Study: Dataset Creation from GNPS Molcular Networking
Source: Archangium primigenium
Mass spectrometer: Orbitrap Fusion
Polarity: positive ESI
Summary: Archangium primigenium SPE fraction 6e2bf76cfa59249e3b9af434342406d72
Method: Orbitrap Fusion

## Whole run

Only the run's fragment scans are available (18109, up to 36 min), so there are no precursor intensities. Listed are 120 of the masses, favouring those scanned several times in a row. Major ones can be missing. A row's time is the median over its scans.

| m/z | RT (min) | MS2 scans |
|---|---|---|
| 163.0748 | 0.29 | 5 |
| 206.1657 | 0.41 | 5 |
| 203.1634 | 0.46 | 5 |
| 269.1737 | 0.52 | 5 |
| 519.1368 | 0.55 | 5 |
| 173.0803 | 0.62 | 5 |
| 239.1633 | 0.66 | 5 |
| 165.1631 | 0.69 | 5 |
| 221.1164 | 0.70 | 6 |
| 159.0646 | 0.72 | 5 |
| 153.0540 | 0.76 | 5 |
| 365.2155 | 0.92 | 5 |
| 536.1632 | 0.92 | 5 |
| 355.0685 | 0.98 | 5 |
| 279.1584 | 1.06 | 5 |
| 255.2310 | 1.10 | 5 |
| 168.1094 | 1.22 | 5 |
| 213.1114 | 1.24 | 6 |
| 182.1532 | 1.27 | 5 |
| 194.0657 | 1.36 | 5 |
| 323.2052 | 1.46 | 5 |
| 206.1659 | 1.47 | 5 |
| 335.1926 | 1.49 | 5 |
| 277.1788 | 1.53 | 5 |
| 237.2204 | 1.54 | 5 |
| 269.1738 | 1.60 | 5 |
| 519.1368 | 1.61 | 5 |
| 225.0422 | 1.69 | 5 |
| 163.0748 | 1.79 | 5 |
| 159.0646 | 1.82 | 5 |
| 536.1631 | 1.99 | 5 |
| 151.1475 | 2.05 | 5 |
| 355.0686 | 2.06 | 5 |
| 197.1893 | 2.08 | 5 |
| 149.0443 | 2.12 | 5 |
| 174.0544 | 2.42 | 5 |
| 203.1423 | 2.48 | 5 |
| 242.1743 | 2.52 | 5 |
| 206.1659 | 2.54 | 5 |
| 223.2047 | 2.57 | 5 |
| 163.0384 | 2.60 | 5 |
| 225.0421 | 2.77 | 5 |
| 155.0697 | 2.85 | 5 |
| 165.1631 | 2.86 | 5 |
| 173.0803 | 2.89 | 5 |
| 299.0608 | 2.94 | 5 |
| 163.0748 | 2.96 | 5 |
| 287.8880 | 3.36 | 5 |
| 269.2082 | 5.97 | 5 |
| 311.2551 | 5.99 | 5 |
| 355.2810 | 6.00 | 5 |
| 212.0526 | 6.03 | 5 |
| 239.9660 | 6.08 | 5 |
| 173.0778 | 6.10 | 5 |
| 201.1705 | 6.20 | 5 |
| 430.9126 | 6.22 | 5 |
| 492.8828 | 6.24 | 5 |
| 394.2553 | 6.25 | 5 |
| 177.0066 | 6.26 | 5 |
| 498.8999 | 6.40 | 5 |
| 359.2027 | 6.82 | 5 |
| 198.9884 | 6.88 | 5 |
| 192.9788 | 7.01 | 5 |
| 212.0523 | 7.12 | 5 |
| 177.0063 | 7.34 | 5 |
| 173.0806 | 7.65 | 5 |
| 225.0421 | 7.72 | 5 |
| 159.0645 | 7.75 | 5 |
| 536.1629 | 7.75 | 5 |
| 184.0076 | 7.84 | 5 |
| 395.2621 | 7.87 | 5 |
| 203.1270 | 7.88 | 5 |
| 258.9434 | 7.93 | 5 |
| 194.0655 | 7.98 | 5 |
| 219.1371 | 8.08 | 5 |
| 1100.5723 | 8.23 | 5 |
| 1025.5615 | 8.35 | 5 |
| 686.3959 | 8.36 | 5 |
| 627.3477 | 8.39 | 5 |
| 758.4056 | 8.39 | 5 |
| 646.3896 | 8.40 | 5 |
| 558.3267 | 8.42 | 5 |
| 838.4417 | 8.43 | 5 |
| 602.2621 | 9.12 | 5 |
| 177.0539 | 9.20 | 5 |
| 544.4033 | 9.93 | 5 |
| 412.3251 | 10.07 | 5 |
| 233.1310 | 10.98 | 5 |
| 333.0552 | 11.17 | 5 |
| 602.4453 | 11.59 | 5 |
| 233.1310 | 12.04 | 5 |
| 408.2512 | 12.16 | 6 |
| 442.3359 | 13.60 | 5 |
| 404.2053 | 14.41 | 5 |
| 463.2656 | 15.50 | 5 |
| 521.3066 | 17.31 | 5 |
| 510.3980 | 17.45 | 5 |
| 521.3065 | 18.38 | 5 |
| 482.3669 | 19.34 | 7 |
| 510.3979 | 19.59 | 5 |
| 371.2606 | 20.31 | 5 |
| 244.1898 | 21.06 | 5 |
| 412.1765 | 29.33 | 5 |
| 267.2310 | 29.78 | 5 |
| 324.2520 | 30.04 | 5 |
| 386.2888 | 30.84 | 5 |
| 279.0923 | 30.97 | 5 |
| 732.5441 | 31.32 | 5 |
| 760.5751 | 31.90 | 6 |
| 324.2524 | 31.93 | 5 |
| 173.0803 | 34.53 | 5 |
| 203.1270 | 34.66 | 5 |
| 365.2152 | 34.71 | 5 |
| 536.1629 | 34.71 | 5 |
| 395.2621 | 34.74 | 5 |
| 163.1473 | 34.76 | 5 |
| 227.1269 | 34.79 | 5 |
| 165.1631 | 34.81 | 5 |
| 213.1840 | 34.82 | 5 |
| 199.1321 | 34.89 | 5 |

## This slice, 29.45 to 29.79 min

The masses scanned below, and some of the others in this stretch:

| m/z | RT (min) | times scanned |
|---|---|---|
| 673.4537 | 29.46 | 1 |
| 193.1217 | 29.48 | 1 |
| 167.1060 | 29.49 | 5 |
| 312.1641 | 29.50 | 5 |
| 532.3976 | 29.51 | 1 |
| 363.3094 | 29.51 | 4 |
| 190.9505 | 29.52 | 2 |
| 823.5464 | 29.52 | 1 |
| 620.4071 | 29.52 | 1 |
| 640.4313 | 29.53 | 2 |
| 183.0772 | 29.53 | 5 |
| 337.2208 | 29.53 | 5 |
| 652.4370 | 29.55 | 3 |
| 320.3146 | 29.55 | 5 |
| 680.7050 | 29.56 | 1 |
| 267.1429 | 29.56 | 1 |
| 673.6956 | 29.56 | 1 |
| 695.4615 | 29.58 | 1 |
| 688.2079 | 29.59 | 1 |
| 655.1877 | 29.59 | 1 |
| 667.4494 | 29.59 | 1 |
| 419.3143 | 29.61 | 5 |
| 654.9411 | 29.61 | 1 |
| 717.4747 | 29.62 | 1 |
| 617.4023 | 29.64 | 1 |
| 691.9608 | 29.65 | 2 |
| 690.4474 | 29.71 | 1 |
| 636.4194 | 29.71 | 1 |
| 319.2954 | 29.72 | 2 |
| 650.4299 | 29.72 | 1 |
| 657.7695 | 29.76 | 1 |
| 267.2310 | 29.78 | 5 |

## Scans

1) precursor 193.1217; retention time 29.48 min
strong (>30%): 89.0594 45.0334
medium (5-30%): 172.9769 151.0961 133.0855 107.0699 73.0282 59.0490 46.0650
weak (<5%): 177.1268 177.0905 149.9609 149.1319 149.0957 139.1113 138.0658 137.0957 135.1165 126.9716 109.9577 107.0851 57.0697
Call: C12H17O2+; most likely C12H16O2 as [M+H]+. No structure assigned. Estimated probability 0.85.

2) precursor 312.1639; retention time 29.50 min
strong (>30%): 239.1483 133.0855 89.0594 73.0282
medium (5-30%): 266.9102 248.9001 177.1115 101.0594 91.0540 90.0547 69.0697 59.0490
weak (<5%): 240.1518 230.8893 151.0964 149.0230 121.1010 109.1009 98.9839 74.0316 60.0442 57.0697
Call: C12H26NO8+; most likely C12H22O8 as [M+NH4]+. No structure assigned. Estimated probability 0.77.
Possible structures for C12H22O8 [M+NH4]+ (probability): O=COCCOCCOCCOCCOCCOC=O (in silico), p=14% | O=C(O)CCOCCOCCOCCOCCC(=O)O, p=7% | not listed, p=79%

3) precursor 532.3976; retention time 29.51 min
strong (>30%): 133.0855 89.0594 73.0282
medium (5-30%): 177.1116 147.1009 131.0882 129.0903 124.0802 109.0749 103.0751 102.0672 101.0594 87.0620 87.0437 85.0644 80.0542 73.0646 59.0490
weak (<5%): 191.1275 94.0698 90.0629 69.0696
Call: Small ions: 101.0594 C5H9O2+, 89.0594 C4H9O2+, 87.0437 C4H7O2+, 73.0282 C3H5O2+, 59.0490 C3H7O+. Possible markers: 89.0594 (polyethylene glycol unit).

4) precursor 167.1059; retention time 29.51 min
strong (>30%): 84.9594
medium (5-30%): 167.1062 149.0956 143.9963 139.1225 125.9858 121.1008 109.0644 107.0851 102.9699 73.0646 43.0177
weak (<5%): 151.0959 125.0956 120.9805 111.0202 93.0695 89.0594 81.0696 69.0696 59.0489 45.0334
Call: C10H15O2+; most likely C10H14O2 as [M+H]+. No structure assigned. Much of the strong signal is not assigned to this ion.

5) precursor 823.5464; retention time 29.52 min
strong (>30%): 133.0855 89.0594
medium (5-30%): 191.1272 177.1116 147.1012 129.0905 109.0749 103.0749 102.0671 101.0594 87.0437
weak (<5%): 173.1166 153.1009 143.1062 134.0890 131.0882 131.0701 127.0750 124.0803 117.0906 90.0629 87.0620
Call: Small ions: 147.1012 C7H15O3+, 129.0905 C7H13O2+, 101.0594 C5H9O2+, 89.0594 C4H9O2+, 87.0437 C4H7O2+. Possible markers: 89.0594 (polyethylene glycol unit).

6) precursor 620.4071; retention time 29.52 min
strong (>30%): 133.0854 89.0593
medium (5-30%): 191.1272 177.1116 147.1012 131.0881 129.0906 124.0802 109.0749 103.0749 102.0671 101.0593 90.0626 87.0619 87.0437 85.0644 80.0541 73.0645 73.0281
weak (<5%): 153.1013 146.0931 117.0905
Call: Small ions: 129.0906 C7H13O2+, 103.0749 C5H11O2+, 89.0593 C4H9O2+, 87.0437 C4H7O2+, 73.0281 C3H5O2+. Possible markers: 89.0593 (polyethylene glycol unit).

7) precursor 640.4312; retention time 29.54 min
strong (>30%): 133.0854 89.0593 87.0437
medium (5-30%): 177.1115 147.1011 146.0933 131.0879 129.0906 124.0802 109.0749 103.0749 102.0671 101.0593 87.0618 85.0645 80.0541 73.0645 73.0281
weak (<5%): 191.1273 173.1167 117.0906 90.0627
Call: Small ions: 129.0906 C7H13O2+, 101.0593 C5H9O2+, 89.0593 C4H9O2+, 87.0437 C4H7O2+, 73.0281 C3H5O2+. Possible markers: 89.0593 (polyethylene glycol unit). Ranked ion formulas (unconfirmed): C35H63NO7P+, score 0.58. If right, neutral C35H62NO7P, [M+H]+.

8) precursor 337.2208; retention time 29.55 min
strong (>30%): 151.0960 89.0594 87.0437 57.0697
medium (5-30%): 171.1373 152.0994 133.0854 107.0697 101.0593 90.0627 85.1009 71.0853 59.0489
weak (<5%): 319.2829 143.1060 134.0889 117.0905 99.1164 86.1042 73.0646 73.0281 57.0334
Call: C16H33O7+; most likely C16H32O7 as [M+H]+. No structure assigned. Estimated probability 0.88.

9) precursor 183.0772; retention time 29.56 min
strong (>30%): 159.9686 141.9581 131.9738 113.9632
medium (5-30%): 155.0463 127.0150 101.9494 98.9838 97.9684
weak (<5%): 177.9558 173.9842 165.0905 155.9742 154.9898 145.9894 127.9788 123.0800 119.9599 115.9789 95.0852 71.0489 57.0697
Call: Neutral losses: C4H8 to 127.0150. Tentative composition C6H16O4P+. Much of the strong signal is not assigned to this ion.

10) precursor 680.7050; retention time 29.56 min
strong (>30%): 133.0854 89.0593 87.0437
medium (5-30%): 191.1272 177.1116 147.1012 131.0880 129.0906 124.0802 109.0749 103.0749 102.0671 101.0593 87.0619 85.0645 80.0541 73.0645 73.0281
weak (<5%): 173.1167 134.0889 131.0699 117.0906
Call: Small ions: 129.0906 C7H13O2+, 103.0749 C5H11O2+, 89.0593 C4H9O2+, 87.0437 C4H7O2+, 73.0281 C3H5O2+. Possible markers: 89.0593 (polyethylene glycol unit).

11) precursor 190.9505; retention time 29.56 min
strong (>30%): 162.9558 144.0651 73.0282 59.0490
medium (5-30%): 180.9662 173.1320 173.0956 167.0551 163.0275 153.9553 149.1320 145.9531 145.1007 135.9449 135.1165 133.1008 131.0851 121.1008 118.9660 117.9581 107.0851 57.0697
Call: Neutral losses: CO to 162.9558.

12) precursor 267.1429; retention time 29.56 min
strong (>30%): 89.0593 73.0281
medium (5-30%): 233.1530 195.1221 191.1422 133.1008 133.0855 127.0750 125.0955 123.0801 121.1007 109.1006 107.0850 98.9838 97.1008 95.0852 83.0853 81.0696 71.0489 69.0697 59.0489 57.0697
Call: C11H23O7+; most likely C11H22O7 as [M+H]+. No structure assigned. Estimated probability 0.81.

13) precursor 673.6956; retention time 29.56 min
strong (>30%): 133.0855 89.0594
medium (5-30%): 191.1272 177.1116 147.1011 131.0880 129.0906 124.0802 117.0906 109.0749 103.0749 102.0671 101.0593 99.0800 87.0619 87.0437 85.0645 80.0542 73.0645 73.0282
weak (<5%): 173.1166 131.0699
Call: Small ions: 129.0906 C7H13O2+, 117.0906 C6H13O2+, 89.0594 C4H9O2+, 87.0437 C4H7O2+, 73.0282 C3H5O2+. Possible markers: 89.0594 (polyethylene glycol unit).

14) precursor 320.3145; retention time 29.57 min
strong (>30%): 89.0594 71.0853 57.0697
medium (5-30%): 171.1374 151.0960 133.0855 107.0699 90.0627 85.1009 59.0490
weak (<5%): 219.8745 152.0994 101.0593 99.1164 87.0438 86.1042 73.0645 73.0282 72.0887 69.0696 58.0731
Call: Tentative composition C18H42NO3+. Estimated probability 0.70.
Possible structures for C18H38O3 [M+NH4]+ (probability): 2-(2-tetradecoxyethoxy)ethanol, CCCCCCCCCCCCCCOCCOCCO, p=23% | not listed, p=77%

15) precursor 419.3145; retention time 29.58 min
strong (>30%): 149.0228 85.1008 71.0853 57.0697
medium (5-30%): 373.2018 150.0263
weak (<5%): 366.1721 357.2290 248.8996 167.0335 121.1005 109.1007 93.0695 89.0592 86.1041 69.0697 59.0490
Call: Small ions: 85.1008 C6H13+, 71.0853 C5H11+, 57.0697 C4H9+. Ranked ion formulas (unconfirmed): C26H43O4+, score 0.78.

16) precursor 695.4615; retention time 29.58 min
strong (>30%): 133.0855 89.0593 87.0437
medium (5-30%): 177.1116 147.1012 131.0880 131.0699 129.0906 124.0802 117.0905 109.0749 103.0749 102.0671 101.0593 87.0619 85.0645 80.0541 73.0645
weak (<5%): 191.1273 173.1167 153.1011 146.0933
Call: Small ions: 147.1012 C7H15O3+, 129.0906 C7H13O2+, 101.0593 C5H9O2+, 89.0593 C4H9O2+, 87.0437 C4H7O2+. Possible markers: 89.0593 (polyethylene glycol unit). Ranked ion formulas (unconfirmed): C39H68O8P+, score 0.60. If right, neutral C39H67O8P, [M+H]+.

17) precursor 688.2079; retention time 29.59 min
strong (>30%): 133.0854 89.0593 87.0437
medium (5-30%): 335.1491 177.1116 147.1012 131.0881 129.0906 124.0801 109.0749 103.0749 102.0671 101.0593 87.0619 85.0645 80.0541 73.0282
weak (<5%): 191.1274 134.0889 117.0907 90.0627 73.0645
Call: Small ions: 129.0906 C7H13O2+, 101.0593 C5H9O2+, 89.0593 C4H9O2+, 87.0437 C4H7O2+, 73.0282 C3H5O2+. Possible markers: 89.0593 (polyethylene glycol unit).

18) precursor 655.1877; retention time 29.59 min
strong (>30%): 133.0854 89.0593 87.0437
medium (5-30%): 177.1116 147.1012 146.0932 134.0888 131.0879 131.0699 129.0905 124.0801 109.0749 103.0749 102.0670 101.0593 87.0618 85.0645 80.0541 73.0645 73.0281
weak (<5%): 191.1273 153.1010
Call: Small ions: 129.0905 C7H13O2+, 101.0593 C5H9O2+, 89.0593 C4H9O2+, 87.0437 C4H7O2+, 73.0281 C3H5O2+. Possible markers: 89.0593 (polyethylene glycol unit).

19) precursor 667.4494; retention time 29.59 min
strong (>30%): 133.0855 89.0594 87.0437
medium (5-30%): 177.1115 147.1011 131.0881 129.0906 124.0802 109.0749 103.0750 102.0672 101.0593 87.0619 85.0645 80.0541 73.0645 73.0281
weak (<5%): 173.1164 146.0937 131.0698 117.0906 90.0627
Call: Small ions: 129.0906 C7H13O2+, 101.0593 C5H9O2+, 89.0594 C4H9O2+, 87.0437 C4H7O2+, 73.0281 C3H5O2+. Possible markers: 89.0594 (polyethylene glycol unit). Ranked ion formulas (unconfirmed): C36H63N2O9+, score 0.12.

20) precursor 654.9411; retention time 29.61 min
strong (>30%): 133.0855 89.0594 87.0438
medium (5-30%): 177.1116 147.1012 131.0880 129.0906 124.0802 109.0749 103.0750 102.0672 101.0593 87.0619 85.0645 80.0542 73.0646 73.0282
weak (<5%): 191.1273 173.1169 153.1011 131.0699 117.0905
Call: Small ions: 103.0750 C5H11O2+, 101.0593 C5H9O2+, 89.0594 C4H9O2+, 87.0438 C4H7O2+, 73.0282 C3H5O2+. Possible markers: 89.0594 (polyethylene glycol unit).

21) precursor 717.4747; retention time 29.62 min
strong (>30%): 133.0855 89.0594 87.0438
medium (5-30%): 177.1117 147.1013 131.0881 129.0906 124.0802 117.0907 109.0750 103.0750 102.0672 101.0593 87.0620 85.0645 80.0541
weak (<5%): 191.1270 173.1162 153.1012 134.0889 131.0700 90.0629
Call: Small ions: 147.1013 C7H15O3+, 129.0906 C7H13O2+, 101.0593 C5H9O2+, 89.0594 C4H9O2+, 87.0438 C4H7O2+. Possible markers: 89.0594 (polyethylene glycol unit). Ranked ion formulas (unconfirmed): C38H69O12+, score 0.39; C37H66N4NaO8+, score 0.08.

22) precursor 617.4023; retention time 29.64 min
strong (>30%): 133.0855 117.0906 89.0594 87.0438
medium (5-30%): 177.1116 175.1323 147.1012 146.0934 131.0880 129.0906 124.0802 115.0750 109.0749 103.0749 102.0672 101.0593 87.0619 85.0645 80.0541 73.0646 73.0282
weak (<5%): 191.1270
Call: Small ions: 117.0906 C6H13O2+, 101.0593 C5H9O2+, 89.0594 C4H9O2+, 87.0438 C4H7O2+, 73.0282 C3H5O2+. Possible markers: 89.0594 (polyethylene glycol unit). Ranked ion formulas (unconfirmed): C36H57O8+, score 0.65. If right, neutral C36H56O8, [M+H]+.

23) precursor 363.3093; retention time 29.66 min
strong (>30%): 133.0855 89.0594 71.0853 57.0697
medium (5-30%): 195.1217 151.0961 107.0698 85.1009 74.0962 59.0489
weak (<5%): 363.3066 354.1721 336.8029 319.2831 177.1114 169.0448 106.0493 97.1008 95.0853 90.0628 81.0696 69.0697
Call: [M+H]+ of C20H42O5; a weak lead is 2-[2-[2-[2-(5-methylundecoxy)ethoxy]ethoxy]ethoxy]ethanol, CCCCCCC(C)CCCCOCCOCCOCCOCCO or something close to it. Estimated probability 0.52. Likely class: Organooxygen compounds.

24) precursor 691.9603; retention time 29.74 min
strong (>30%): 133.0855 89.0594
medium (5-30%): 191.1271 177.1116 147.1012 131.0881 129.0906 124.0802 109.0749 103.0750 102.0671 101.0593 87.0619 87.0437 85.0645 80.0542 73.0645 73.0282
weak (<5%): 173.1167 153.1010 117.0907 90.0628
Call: Small ions: 129.0906 C7H13O2+, 101.0593 C5H9O2+, 89.0594 C4H9O2+, 87.0437 C4H7O2+, 73.0282 C3H5O2+. Possible markers: 89.0594 (polyethylene glycol unit).

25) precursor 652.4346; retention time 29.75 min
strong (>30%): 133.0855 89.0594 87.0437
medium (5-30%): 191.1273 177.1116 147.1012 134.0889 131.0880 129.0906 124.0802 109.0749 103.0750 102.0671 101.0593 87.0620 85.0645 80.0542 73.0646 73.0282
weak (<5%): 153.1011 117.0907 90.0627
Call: Small ions: 103.0750 C5H11O2+, 101.0593 C5H9O2+, 89.0594 C4H9O2+, 87.0437 C4H7O2+, 73.0282 C3H5O2+. Possible markers: 89.0594 (polyethylene glycol unit).

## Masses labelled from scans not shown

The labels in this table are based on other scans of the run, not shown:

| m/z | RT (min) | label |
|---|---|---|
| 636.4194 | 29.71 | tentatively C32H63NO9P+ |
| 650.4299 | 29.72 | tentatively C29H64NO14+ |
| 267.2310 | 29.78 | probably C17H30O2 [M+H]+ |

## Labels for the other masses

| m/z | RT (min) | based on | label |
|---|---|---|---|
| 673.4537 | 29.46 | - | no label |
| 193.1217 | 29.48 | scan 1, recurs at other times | probably C12H16O2 [M+H]+ (perhaps background, or a peak's tail) |
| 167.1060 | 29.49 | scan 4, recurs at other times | probably C10H14O2 [M+H]+ (the spectrum may be mixed) (perhaps background, or a peak's tail) |
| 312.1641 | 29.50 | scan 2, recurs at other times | probably C12H22O8 [M+NH4]+ (perhaps background, or a peak's tail) |
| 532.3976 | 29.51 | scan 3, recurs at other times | no label (perhaps background, or a peak's tail) |
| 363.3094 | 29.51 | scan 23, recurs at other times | tentatively 2-[2-[2-[2-(5-methylundecoxy)ethoxy]ethoxy]ethoxy]ethanol or an isomer, C20H42O5 [M+H]+, usually a lab contaminant (perhaps background, or a peak's tail) |
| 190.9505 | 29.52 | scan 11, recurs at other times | no label (perhaps background, or a peak's tail) |
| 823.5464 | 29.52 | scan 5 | no label |
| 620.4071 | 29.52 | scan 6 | no label |
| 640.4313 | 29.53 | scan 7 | no label |
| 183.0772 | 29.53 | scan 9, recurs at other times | tentatively C6H16O4P+ (the spectrum may be mixed) (perhaps background, or a peak's tail) |
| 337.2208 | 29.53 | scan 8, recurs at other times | probably C16H32O7 [M+H]+ (perhaps background, or a peak's tail) |
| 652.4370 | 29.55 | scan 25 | no label |
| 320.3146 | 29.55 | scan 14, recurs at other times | tentatively C18H42NO3+ (perhaps background, or a peak's tail) |
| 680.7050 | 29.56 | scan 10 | no label |
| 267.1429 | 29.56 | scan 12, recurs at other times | probably C11H22O7 [M+H]+ (perhaps background, or a peak's tail) |
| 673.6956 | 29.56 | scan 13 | no label |
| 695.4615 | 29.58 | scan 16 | no label |
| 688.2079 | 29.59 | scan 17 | no label |
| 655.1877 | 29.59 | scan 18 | no label |
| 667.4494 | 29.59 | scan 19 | no label |
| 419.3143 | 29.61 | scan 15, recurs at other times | no label (perhaps background, or a peak's tail) |
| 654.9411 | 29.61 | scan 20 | no label |
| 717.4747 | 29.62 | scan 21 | no label |
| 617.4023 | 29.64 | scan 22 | no label |
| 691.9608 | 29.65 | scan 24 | no label |
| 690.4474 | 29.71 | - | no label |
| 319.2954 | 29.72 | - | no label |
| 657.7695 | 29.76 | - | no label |